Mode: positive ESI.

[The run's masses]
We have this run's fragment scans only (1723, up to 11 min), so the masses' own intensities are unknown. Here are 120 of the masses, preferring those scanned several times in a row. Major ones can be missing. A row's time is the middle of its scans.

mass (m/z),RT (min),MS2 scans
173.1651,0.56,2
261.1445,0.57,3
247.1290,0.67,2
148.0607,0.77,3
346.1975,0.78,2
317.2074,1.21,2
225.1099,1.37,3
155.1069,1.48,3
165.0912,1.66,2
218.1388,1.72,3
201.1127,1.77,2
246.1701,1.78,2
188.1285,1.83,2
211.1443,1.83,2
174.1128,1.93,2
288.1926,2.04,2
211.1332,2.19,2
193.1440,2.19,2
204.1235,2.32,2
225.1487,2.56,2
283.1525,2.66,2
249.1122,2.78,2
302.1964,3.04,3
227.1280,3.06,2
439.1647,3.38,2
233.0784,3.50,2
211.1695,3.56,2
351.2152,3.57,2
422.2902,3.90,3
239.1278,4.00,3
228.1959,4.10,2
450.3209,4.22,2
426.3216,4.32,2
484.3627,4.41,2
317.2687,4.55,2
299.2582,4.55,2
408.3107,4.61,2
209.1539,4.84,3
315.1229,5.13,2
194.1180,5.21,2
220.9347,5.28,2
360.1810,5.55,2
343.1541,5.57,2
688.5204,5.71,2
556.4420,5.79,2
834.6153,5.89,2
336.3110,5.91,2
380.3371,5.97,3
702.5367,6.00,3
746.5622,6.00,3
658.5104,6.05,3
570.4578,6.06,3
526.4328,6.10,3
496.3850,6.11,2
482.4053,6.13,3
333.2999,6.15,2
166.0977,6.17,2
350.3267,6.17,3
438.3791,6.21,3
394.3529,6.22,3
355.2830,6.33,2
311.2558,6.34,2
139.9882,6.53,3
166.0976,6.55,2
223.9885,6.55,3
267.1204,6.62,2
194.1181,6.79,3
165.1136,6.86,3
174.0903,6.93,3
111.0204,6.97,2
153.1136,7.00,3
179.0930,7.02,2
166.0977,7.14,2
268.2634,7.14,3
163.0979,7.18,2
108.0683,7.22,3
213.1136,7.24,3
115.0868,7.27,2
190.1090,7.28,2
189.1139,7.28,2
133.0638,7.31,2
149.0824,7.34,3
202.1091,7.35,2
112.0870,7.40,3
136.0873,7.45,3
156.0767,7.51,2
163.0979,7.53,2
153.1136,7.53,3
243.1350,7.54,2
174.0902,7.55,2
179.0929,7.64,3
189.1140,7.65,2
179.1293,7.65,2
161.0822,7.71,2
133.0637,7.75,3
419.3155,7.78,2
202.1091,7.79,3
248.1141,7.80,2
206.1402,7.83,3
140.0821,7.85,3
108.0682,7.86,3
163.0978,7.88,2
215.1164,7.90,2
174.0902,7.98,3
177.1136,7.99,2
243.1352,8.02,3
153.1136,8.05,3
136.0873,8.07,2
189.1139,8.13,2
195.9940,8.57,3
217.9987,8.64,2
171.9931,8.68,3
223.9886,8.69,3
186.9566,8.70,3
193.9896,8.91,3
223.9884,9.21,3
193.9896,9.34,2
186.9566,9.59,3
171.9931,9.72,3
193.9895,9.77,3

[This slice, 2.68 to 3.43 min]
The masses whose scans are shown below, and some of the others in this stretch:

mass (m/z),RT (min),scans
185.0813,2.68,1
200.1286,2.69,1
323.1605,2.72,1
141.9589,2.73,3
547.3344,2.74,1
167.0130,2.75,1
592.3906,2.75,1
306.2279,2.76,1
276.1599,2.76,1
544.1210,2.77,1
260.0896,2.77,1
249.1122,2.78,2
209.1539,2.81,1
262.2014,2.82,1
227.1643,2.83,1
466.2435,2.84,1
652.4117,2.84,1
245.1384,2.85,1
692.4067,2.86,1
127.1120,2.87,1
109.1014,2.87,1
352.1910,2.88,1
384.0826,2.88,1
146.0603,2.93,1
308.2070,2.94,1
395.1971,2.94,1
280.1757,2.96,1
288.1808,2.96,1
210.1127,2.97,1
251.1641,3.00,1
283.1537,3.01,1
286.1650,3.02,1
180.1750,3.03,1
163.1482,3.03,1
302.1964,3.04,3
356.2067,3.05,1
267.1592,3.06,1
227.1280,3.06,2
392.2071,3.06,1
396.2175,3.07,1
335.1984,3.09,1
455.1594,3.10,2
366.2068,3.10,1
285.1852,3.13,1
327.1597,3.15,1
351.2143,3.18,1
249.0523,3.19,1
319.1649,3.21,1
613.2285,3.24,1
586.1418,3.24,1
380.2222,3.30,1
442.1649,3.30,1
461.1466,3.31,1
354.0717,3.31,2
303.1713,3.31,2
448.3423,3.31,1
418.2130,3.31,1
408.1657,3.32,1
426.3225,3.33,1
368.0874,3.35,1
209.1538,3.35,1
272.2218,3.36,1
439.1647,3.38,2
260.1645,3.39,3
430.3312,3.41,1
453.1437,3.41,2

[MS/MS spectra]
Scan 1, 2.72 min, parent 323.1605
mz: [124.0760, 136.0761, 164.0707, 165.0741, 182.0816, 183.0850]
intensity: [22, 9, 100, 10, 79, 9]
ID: Tentative composition C16H23N2O5+.

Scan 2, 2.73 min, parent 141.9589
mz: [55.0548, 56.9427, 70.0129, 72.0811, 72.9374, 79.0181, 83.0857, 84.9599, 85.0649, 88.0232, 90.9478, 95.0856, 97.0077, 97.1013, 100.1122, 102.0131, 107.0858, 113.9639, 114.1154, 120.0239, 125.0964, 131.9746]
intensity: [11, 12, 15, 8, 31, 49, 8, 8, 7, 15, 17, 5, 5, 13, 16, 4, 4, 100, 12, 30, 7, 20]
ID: Probably not a sample metabolite as such: iron adduct ion, FeC3H4NO2+.

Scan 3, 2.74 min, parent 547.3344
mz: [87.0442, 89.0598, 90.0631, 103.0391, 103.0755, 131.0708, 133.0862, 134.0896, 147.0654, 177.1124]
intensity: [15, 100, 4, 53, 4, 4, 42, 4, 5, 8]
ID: Likely dodecaethylene glycol, OCCOCCOCCOCCOCCOCCOCCOCCOCCOCCOCCOCCO (C24H50O13, [M+H]+). Likely class: Organooxygen compounds.
Possible structures for C24H50O13 [M+H]+ (probability): dodecaethylene glycol, OCCOCCOCCOCCOCCOCCOCCOCCOCCOCCOCCOCCO 0.81; other 0.19

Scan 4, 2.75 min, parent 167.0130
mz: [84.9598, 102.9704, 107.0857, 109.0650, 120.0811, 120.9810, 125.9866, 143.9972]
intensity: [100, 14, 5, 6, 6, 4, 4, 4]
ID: Probably not a sample metabolite as such: calcium adduct ion, CaC5H7N2O2+.

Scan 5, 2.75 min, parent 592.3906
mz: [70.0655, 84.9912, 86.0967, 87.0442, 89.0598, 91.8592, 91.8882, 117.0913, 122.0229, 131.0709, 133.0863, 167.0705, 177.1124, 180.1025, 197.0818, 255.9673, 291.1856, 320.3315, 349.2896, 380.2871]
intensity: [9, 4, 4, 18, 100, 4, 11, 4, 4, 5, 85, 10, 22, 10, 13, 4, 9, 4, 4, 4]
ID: Likely formula C26H54O13 ([M+NH4]+, ion C26H58NO13+). Likely class: Organooxygen compounds.
Possible structures for C26H54O13 [M+NH4]+ (probability): CCOCCOCCOCCOCCOCCOCCOCCOCCOCCOCCOCCOCCO 0.16; OCCOCCOCCOCCOCCOCCCCOCCOCCOCCOCCOCCOCCO 0.09; other 0.75

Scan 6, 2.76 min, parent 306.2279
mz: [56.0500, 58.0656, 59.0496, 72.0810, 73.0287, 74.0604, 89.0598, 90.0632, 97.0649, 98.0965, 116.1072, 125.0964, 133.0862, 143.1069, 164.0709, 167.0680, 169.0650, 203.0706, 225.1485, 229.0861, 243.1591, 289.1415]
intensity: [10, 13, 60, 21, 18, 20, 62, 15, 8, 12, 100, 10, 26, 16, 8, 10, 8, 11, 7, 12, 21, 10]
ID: Tentative composition C15H32NO5+.

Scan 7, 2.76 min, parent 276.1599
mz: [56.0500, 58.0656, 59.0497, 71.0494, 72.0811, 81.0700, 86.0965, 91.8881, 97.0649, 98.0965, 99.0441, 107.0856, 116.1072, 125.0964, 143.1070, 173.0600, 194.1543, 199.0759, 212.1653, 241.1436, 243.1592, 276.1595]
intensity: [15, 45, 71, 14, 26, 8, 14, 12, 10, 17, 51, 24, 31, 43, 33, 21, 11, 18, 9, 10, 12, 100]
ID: Likely formula C16H21NO3 ([M+H]+, ion C16H22NO3+). Likely class: Naphthalenes.
Possible structures for C16H21NO3 [M+H]+ (probability): 4-Hydroxypropranolol, CC(C)NCC(O)COc1ccc(O)c2ccccc12 0.49; 5-[2-hydroxy-3-(propan-2-ylamino)propoxy]naphthalen-1-ol, CC(C)NCC(O)COc1cccc2c(O)cccc12 0.05; 7-Hydroxy Propranolol, CC(C)NCC(O)COc1cccc2ccc(O)cc12 0.04; other 0.42

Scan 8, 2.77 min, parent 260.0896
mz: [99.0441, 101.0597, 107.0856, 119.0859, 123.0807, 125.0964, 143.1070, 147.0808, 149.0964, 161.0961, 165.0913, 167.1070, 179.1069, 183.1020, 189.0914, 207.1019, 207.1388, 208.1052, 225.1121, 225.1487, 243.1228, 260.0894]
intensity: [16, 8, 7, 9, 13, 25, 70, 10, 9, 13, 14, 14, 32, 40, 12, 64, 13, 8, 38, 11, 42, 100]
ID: Likely formula C12H15NO4 ([M+Na]+, ion C12H15NNaO4+). This ion alone may not settle the call.

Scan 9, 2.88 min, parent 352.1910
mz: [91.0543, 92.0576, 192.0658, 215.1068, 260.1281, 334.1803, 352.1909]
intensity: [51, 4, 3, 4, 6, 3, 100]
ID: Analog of donepezil (COc1cc2c(cc1OC)C(=O)C(CC1CCN(Cc3ccccc3)CC1)C2); mass difference -28.0313, -C2H4. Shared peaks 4, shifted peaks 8. That gives C22H25NO3 ([M+H]+). The formula is firmer than the structure.

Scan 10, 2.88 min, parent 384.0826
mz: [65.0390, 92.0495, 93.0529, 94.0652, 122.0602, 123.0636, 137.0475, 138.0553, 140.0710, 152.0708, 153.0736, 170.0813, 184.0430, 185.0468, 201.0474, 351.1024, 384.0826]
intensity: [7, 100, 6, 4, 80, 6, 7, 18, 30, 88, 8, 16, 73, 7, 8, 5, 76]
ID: Likely formula C16H15F2N3O4S ([M+H]+, ion C16H16F2N3O4S+). Likely class: Benzimidazoles.
Possible structures for C16H15F2N3O4S [M+H]+ (probability): COc1ccnc(CSn2cnc3c2CCC2=C3OC(F)(F)O2)c1OC 0.16; COc1ccnc(CSc2nc3cc(OC(F)F)c(O)cc3[nH]2)c1OC (in silico) 0.09; Pantoprazole, COc1ccnc(CS(=O)c2nc3cc(OC(F)F)ccc3[nH]2)c1OC 0.04; other 0.71

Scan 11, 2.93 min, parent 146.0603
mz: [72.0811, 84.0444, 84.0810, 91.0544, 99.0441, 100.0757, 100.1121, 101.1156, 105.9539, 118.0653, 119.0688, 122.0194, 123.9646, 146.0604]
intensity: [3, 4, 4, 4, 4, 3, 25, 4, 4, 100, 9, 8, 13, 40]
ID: The ion is C9H8NO+. Likely class: Indoles and derivatives.

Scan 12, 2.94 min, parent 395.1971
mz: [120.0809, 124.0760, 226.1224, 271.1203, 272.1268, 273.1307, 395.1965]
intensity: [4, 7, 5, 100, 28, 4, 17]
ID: Tentative composition C23H27N2O4+.

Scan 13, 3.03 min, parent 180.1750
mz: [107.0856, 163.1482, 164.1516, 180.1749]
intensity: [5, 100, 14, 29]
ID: The ion is C12H22N+. Likely class: Organonitrogen compounds.

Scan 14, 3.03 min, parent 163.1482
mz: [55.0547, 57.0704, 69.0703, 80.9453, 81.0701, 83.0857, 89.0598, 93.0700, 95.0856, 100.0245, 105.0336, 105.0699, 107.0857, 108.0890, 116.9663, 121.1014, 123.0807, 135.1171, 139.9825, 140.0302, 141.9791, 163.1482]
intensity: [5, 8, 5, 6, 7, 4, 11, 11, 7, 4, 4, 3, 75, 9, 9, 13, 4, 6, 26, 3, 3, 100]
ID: The ion is C12H19+.

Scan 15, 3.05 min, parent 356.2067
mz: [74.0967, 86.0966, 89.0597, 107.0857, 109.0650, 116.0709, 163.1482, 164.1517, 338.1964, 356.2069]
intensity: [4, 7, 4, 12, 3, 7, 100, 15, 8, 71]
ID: The ion is C18H30NO6+. Likely class: Organooxygen compounds.

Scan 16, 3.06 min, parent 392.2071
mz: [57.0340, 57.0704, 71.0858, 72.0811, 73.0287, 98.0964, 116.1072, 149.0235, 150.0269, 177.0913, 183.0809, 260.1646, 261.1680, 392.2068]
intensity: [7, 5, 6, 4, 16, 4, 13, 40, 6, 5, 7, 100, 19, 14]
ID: Likely formula C21H29NO6 ([M+H]+, ion C21H30NO6+). Likely class: Naphthalenes.
Possible structures for C21H29NO6 [M+H]+ (probability): CC(C)NCC(COc1cccc2ccccc12)OC1OCC(O)C(O)C1O (in silico) 0.24; other 0.76

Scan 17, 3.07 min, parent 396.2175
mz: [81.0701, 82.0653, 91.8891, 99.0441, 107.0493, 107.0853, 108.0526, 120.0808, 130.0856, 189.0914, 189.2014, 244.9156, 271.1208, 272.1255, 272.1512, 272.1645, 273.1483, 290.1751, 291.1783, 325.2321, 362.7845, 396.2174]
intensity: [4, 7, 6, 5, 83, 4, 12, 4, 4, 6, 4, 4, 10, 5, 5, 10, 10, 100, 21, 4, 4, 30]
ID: Likely formula C24H29NO4 ([M+H]+, ion C24H30NO4+).

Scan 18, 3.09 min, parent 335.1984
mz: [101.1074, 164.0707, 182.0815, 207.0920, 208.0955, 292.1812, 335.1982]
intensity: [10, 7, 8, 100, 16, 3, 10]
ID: Likely formula C19H22N6 ([M+H]+, ion C19H23N6+). Likely class: Benzene and substituted derivatives.
Possible structures for C19H22N6 [M+H]+ (probability): CCCCC(N)=NCc1ccc(-c2ccccc2-c2nn[nH]n2)cc1 0.29; CN1CCN(Cc2ccc(-c3ccccc3-c3nn[nH]n3)cc2)CC1 0.17; other 0.54

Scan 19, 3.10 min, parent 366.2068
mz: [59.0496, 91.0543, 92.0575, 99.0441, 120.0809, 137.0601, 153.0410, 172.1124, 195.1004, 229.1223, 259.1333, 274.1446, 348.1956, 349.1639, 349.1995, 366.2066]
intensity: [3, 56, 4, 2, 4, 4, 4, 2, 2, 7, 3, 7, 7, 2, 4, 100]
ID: Likely formula C23H27NO3 ([M+H]+, ion C23H28NO3+). Likely class: Piperidines.
Possible structures for C23H27NO3 [M+H]+ (probability): 6-O-Desmethyldonepezil, COc1cc2c(cc1O)C(=O)C(CC1CCN(Cc3ccccc3)CC1)C2 0.21; 5-O-desmethyldonepezil, COc1cc2c(cc1O)CC(CC1CCN(Cc3ccccc3)CC1)C2=O 0.18; other 0.61

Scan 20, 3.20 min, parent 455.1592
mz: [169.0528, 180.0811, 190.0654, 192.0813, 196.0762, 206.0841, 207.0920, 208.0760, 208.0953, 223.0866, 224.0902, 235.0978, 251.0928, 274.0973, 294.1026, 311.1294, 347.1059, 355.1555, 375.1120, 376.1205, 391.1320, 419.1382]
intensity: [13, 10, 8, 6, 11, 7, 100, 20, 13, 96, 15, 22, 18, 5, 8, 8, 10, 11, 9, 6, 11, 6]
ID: Likely formula C22H23ClN6O3 ([M+H]+, ion C22H24ClN6O3+). Likely class: Azoles.

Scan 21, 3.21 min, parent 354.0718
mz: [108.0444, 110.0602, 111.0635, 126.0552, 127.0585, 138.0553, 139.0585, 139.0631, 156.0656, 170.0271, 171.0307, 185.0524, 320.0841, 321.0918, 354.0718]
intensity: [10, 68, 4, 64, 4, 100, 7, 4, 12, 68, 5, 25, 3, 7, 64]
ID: Neutral formula C15H13F2N3O3S ([M+H]+); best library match 4'-O-Demethyl pantoprazole sulfide, SMILES c1(OC(F)F)ccc2nc(SCc3[nH]ccc(=O)c3OC)[nH]c2c1.

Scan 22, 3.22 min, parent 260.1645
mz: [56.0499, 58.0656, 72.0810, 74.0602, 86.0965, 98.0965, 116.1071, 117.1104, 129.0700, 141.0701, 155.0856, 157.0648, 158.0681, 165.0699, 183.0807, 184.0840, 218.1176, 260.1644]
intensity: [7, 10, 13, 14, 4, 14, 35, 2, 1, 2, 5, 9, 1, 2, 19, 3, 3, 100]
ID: The ion is C16H22NO2+. Likely class: Naphthalenes.

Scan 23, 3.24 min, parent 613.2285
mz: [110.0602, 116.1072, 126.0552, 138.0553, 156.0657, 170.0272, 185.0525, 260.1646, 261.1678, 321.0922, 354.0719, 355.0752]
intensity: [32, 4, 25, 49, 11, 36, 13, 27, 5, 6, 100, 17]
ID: Small ions: 156.0657 C7H10NO3+, 138.0553 C7H8NO2+, 126.0552 C6H8NO2+, 110.0602 C6H8NO+. No formula scored well. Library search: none.

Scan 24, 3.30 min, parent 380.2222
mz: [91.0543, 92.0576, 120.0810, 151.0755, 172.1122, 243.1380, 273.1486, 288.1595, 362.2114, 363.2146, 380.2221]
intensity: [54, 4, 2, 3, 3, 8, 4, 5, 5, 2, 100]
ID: Neutral formula C24H29NO3 ([M+H]+); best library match donepezil, SMILES C(c1ccccc1)N1CCC(CC2Cc3cc(OC)c(OC)cc3C2=O)CC1. Compound class: Piperidines.

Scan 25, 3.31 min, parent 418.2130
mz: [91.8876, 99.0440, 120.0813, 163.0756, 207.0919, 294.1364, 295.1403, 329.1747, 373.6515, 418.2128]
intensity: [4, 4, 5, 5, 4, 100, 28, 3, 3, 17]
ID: Formula candidates: C25H28N3O3+ 0.47. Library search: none.

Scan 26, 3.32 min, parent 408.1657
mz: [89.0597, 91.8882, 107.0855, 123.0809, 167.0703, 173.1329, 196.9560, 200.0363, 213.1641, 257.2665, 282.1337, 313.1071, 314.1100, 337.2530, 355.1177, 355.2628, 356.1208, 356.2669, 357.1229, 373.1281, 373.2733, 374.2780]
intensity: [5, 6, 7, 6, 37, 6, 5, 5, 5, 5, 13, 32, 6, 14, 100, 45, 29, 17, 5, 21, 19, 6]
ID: The ion is C20H26NO8+.

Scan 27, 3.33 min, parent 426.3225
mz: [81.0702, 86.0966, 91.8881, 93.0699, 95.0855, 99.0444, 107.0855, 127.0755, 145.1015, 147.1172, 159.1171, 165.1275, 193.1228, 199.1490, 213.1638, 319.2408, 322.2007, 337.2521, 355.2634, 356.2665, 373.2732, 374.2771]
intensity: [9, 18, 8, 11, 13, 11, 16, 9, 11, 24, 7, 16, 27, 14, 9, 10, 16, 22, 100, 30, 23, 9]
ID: Likely formula C24H40O5 ([M+NH4]+, ion C24H44NO5+). Likely class: Steroids and steroid derivatives.
Possible structures for C24H40O5 [M+NH4]+ (probability): Muricholic acid, CC(CCC(=O)O)C1CCC2C3C(O)C(O)C4CC(O)CCC4(C)C3CCC12C 0.26; cholic acid, CC(CCC(=O)O)C1CCC2C3C(O)CC4CC(O)CCC4(C)C3CC(O)C12C 0.07; 1,3,12-Trihydroxycholan-24-oic acid, CC(CCC(=O)O)C1CCC2C3CCC4CC(O)CC(O)C4(C)C3CC(O)C12C 0.06; 6a,12a-Dihydroxylithocholic acid, CC(CCC(=O)O)C1CCC2C3CC(O)C4CC(O)CCC4(C)C3CC(O)C12C 0.05; avicholic acid, CC(CCC(=O)O)C1C(O)CC2C3C(O)CC4CC(O)CCC4(C)C3CCC21C 0.04; other 0.52

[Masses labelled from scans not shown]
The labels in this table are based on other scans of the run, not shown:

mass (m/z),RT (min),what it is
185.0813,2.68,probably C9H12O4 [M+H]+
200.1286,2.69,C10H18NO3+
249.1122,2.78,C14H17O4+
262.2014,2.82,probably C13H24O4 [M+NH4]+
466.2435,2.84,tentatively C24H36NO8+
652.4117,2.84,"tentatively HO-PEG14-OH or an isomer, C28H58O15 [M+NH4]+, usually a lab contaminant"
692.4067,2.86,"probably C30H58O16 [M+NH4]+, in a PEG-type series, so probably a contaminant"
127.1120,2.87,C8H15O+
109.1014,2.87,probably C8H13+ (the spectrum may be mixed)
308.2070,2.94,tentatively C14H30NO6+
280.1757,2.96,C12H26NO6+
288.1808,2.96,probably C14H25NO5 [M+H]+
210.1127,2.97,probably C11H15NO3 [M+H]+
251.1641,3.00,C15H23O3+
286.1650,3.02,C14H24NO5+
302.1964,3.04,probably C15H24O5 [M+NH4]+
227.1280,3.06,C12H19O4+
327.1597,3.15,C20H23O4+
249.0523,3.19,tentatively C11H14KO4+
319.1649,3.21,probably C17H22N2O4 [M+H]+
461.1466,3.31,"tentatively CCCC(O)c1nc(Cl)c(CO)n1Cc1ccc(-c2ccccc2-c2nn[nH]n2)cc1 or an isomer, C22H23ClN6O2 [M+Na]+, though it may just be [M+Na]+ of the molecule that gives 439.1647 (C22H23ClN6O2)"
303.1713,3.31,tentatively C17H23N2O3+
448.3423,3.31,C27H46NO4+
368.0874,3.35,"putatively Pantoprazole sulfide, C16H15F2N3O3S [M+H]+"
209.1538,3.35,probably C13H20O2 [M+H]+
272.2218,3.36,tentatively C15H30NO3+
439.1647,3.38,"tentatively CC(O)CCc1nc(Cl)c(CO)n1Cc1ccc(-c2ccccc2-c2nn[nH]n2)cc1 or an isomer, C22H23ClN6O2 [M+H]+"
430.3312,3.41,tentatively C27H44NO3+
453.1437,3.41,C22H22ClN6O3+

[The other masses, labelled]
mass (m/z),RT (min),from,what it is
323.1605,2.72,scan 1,tentatively C16H23N2O5+
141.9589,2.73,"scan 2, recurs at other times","probably an iron adduct ion (perhaps background, or a peak's tail)"
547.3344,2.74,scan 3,"likely dodecaethylene glycol, C24H50O13 [M+H]+, usually a lab contaminant"
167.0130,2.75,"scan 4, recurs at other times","probably a calcium adduct ion (perhaps background, or a peak's tail)"
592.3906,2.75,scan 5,"probably C26H54O13 [M+NH4]+, in a PEG-type series, so probably a contaminant"
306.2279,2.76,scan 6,tentatively C15H32NO5+
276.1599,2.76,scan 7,probably C16H21NO3 [M+H]+
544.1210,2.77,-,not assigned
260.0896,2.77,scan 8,probably C12H15NO4 [M+Na]+
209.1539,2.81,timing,probably [M+H-2H2O]+ of the molecule that gives 262.2014 (C13H24O4)
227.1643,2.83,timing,probably [M+H-H2O]+ of the molecule that gives 262.2014 (C13H24O4)
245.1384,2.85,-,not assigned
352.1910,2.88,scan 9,probably C22H25NO3 [M+H]+
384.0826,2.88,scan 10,probably C16H15F2N3O4S [M+H]+
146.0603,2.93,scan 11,C9H8NO+
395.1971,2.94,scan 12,tentatively C23H27N2O4+
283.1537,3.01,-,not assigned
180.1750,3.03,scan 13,C12H22N+
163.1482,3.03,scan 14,C12H19+
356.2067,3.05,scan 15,C18H30NO6+
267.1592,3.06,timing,probably [M+H-H2O]+ of the molecule that gives 302.1964 (C15H24O5)
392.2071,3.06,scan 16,probably C21H29NO6 [M+H]+
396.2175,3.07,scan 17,probably C24H29NO4 [M+H]+
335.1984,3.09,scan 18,probably C19H22N6 [M+H]+
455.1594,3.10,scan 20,probably C22H23ClN6O3 [M+H]+
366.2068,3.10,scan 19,probably C23H27NO3 [M+H]+
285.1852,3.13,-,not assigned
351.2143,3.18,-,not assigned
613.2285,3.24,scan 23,not assigned
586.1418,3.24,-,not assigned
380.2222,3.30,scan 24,"putatively donepezil, C24H29NO3 [M+H]+"
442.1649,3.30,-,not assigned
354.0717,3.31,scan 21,"putatively 4'-O-Demethyl pantoprazole sulfide, C15H13F2N3O3S [M+H]+"
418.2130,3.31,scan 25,not assigned
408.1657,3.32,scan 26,C20H26NO8+
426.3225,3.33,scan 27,probably C24H40O5 [M+NH4]+
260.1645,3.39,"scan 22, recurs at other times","C16H22NO2+ (perhaps background, or a peak's tail)"

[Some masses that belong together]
- At 2.82 min, 3 masses probably come from one molecule, C13H24O4: 262.2014 [M+NH4]+, 227.1643 [M+H-H2O]+ and 209.1539 [M+H-2H2O]+.
- At 3.04 min, 2 masses probably come from one molecule, C15H24O5: 302.1964 [M+NH4]+ and 267.1592 [M+H-H2O]+.